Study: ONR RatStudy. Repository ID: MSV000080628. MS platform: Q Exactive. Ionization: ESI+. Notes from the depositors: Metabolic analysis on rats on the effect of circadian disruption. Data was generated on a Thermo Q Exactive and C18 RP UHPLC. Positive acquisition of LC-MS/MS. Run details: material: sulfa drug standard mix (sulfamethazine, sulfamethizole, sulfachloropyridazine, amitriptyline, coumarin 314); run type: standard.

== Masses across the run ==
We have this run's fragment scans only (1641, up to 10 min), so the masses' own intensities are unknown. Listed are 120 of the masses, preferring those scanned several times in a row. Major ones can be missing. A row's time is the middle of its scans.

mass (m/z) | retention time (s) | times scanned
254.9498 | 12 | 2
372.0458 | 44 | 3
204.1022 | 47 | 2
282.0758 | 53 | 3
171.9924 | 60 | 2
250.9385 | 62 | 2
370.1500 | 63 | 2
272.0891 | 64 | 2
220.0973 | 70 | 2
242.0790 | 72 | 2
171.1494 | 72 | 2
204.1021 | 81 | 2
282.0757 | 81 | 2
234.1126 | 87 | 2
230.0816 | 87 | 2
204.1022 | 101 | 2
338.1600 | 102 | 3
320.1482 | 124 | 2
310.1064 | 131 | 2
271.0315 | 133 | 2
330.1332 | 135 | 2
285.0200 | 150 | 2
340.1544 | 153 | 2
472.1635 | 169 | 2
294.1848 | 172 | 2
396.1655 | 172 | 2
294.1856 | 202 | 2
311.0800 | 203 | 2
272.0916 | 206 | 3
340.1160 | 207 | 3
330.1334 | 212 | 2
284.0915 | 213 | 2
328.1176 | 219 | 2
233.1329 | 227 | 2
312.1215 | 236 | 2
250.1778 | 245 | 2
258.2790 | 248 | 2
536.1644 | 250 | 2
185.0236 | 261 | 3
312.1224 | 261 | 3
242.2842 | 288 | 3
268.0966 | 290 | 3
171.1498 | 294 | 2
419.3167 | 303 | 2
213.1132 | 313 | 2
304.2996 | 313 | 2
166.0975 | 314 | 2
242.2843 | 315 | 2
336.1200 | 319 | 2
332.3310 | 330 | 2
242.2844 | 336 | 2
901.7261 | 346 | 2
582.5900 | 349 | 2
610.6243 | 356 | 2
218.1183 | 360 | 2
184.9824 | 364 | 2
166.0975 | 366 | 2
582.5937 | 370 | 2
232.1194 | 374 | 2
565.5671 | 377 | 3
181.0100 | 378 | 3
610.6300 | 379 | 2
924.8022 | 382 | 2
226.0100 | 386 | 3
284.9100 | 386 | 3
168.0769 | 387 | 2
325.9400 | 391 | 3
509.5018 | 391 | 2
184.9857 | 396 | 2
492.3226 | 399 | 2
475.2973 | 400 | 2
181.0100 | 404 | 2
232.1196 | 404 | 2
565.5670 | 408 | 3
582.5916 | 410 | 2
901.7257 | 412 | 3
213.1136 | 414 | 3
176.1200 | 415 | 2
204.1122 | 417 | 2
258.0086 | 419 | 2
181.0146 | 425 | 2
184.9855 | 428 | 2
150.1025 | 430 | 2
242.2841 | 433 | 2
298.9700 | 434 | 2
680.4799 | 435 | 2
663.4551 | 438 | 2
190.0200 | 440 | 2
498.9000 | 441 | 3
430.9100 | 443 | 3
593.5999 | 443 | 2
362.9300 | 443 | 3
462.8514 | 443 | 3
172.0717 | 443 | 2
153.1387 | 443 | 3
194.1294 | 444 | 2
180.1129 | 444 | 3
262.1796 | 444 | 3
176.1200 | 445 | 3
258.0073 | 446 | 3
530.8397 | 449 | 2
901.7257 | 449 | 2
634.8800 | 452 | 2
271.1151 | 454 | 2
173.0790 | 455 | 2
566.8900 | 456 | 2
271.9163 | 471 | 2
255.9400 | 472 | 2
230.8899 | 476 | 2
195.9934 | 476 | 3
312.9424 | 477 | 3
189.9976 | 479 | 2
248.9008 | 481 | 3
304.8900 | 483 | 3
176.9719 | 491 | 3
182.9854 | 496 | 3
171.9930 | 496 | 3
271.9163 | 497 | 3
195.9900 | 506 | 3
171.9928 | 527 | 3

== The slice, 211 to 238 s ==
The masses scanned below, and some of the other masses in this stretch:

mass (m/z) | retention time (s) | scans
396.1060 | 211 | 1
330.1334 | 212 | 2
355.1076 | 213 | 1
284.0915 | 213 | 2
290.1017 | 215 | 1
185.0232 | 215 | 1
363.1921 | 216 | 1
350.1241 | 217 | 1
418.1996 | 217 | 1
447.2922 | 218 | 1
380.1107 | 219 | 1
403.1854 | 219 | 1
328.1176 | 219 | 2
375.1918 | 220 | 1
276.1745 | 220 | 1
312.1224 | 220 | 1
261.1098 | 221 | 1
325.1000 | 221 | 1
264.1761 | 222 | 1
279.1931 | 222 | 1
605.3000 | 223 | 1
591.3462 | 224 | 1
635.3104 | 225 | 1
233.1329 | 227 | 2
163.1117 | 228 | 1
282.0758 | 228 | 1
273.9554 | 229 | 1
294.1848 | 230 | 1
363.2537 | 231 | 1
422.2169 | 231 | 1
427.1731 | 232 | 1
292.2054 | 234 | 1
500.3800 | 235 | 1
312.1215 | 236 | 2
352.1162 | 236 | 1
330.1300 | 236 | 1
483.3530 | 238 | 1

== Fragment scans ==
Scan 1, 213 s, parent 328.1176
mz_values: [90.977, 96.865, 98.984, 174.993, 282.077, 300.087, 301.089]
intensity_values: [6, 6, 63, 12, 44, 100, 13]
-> The ion is C18H18NO5+. Another ion of the same compound would help confirm this. Confidence 0.91.
Fragment ions:
m/z 300.087 C16H14NO5+
m/z 282.077 C16H12NO4+

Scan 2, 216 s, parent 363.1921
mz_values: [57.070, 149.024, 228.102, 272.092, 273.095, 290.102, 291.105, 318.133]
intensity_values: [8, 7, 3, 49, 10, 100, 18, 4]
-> Small ions: 57.070 C4H9+. Candidate ion formulas, none certain: C19H27N2O5+, score 0.11.

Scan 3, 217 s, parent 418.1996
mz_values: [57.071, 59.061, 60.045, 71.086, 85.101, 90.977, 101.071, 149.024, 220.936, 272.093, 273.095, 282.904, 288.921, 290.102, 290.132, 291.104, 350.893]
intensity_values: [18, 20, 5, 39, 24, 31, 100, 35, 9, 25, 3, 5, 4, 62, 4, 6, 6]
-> Small ions: 101.071 C4H9N2O+, 85.101 C6H13+, 71.086 C5H11+, 60.045 C2H6NO+, 59.061 C2H7N2+, 57.071 C4H9+.

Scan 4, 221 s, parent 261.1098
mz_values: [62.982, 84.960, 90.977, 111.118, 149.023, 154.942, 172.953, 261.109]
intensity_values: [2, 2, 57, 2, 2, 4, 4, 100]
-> Likely inorganic or metal-containing ion. Confidence 0.80.

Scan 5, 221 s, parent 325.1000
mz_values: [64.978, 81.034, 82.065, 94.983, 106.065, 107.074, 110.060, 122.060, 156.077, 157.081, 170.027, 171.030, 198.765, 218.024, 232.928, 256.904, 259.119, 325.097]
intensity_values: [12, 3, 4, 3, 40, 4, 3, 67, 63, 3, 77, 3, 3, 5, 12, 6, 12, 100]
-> Tentative composition C13H17N4O4S+. Confidence 0.70.
Fragment ions:
m/z 325.097 precursor
m/z 259.119 C13H15N4O2+
m/z 218.024 C6H8N3O4S+
m/z 170.027 C7H8NO2S+
m/z 156.077 C6H10N3O2+
m/z 122.060 C7H8NO+
m/z 106.065 C7H8N+
m/z 82.065 C5H8N+
Structure candidates for C13H16N4O4S [M+H]+, most likely first:
CNc1ccc(S(=O)(=O)Nc2ncnc(OC)c2OC)cc1 (0.12)
not listed (0.88)

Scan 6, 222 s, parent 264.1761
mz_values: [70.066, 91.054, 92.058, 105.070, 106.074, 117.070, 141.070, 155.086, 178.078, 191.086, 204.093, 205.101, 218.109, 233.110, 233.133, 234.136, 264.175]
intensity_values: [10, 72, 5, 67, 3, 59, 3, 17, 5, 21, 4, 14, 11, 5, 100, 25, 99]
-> Likely Nortriptyline, CNCCC=C1c2ccccc2CCc2ccccc21 (C19H21N, [M+H]+). Confidence 0.74. Class: Dibenzocycloheptenes.
Fragment ions:
m/z 264.175 precursor
m/z 233.133 C18H17+
m/z 218.109 C17H14+•
m/z 205.101 C16H13+ (*C=C1c2ccccc2CCc2ccccc21)
m/z 191.086 C15H11+
m/z 155.086 C12H11+
m/z 117.070 C9H9+
m/z 105.070 C8H9+
m/z 91.054 C7H7+ benzyl/tropylium
m/z 70.066 C4H8N+
Structure candidates for C19H21N [M+H]+, most likely first:
Nortriptyline, CNCCC=C1c2ccccc2CCc2ccccc21 (0.74)
not listed (0.26)

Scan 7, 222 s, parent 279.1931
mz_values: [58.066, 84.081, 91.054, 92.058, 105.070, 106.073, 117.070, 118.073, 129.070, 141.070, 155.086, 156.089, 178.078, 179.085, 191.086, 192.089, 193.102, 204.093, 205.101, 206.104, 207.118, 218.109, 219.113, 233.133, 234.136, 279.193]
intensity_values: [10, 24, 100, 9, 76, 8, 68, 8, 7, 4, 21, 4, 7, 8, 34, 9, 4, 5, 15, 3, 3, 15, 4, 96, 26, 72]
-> Small ions: 84.081 C5H10N+, 58.066 C3H8N+.

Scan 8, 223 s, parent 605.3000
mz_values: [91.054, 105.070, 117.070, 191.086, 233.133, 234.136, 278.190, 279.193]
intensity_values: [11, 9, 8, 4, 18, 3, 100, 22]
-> Tentative composition C33H41N4O7+. Confidence 0.83. Class: Tetrapyrroles and derivatives. This scan alone may not settle the call.
Fragment ions:
m/z 278.190 C20H24N+
m/z 233.133 C18H17+
m/z 191.086 C15H11+
m/z 117.070 C9H9+
m/z 105.070 C8H9+
m/z 91.054 C7H7+

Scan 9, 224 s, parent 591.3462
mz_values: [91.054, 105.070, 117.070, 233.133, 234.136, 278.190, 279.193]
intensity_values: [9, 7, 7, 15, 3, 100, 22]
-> Small ions: 117.070 C9H9+, 105.070 C8H9+, 91.054 C7H7+.

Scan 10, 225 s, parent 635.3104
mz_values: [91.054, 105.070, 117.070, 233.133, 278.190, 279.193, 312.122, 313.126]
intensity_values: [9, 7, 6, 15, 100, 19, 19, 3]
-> Small ions: 117.070 C9H9+, 105.070 C8H9+, 91.054 C7H7+.

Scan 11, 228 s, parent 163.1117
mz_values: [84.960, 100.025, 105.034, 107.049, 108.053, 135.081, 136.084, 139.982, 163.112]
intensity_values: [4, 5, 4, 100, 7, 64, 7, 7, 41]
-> C11H15O+; most likely C11H14O as [M+H]+. No structure assigned. Confidence 0.88.
Fragment ions:
m/z 163.112 precursor
m/z 135.081 C9H11O+
m/z 107.049 C7H7O+

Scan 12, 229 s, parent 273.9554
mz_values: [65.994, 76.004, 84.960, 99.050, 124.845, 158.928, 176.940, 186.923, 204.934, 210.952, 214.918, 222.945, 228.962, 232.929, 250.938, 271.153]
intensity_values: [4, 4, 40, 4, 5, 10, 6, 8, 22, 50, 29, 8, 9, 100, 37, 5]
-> Likely inorganic or metal-containing ion. Confidence 0.80.

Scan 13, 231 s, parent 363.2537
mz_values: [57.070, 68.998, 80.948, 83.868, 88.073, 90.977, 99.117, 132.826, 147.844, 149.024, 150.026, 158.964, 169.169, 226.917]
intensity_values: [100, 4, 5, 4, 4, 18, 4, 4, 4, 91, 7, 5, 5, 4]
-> C22H35O4+; most likely C22H34O4 as [M+H]+. No structure assigned. Confidence 0.92. Class: Benzene and substituted derivatives. This scan alone may not settle the call.
Fragment ions:
m/z 149.024 C8H5O3+
m/z 99.117 C7H15+
m/z 57.070 C4H9+
Structure candidates for C22H34O4 [M+H]+, most likely first:
Diisoheptyl phthalate, CC(C)CCCCOC(=O)c1ccccc1C(=O)OCCCCC(C)C (0.37)
Diheptyl phthalate, CCCCCCCOC(=O)c1ccccc1C(=O)OCCCCCCC (0.21)
not listed (0.42)

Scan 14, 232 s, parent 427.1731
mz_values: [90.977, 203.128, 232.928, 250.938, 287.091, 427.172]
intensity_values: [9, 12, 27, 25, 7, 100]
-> The ion is C22H28NaO7+. Another ion of the same compound would help confirm this.

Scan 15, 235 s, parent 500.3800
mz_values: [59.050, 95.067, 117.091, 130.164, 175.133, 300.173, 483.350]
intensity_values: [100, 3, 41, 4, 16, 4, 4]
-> Likely PPG (8), CC(O)COC(C)COC(C)COC(C)COC(C)COC(C)COC(C)COC(C)CO (C24H50O9, [M+NH4]+). Confidence 0.71. Class: Organooxygen compounds.
Fragment ions:
m/z 483.350 C24H51O9+
m/z 175.133 C9H19O3+
m/z 117.091 C6H13O2+
m/z 59.050 C3H7O+
Structure candidates for C24H50O9 [M+NH4]+, most likely first:
PPG (8), CC(O)COC(C)COC(C)COC(C)COC(C)COC(C)COC(C)COC(C)CO (0.71)
CC(O)COC(C)COC(C)COC(C)COCC(C)OCC(C)OCC(C)OCC(C)O (0.06)
not listed (0.23)

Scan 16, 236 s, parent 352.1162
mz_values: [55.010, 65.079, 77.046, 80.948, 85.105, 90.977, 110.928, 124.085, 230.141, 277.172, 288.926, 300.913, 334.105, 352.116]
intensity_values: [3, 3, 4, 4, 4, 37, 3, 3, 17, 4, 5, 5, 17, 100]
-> The ion is C18H19NNaO5+. Another ion of the same compound would help confirm this.

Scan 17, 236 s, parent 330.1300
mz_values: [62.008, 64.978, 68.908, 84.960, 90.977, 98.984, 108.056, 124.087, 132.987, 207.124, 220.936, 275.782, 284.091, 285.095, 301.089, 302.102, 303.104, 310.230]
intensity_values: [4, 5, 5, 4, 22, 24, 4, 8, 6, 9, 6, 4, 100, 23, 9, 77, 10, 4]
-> Candidate ion formulas, none certain: C11H25NO8P+, score 0.11.

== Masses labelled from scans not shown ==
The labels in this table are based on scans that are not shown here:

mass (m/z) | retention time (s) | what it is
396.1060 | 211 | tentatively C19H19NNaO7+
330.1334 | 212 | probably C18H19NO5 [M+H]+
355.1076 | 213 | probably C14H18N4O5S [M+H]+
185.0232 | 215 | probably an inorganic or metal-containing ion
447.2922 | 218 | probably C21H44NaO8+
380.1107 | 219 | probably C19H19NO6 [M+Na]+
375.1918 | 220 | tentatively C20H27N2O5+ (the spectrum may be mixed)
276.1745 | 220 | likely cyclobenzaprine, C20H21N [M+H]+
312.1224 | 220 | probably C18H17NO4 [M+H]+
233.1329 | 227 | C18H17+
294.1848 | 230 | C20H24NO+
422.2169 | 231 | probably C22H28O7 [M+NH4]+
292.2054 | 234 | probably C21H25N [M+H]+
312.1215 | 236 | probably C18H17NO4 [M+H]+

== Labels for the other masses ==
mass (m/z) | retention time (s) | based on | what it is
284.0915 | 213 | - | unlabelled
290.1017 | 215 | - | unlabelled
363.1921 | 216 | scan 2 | unlabelled
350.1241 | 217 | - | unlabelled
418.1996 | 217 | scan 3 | unlabelled
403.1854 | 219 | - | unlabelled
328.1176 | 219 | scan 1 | probably C18H18NO5+
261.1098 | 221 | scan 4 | probably an inorganic or metal-containing ion
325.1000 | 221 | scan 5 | tentatively C13H17N4O4S+
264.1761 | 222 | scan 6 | likely Nortriptyline, C19H21N [M+H]+
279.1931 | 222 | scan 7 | unlabelled
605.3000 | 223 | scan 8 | tentatively C33H41N4O7+
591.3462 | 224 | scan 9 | unlabelled
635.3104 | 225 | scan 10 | unlabelled
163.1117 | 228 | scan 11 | probably C11H14O [M+H]+
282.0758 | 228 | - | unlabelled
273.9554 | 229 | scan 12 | probably an inorganic or metal-containing ion
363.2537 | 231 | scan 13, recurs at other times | probably C22H34O4 [M+H]+ (perhaps background, or a peak's tail)
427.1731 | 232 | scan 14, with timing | probably [M+Na]+ of the molecule that gives 422.2169 (C22H28O7)
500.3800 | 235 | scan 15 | likely PPG (8), C24H50O9 [M+NH4]+, usually a lab contaminant
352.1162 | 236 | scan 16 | probably C18H19NNaO5+
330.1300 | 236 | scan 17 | unlabelled
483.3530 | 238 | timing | probably [M+H]+ of the molecule that gives 500.3800 (likely PPG (8)), usually a lab contaminant

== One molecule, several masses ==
- At 231 s, 2 masses probably come from one molecule, C22H28O7: 422.2169 [M+NH4]+ and 427.1731 [M+Na]+.
- At 235 s, 2 masses probably come from one molecule, likely PPG (8) (C24H50O9), usually a lab contaminant: 500.3800 [M+NH4]+ and 483.3530 [M+H]+.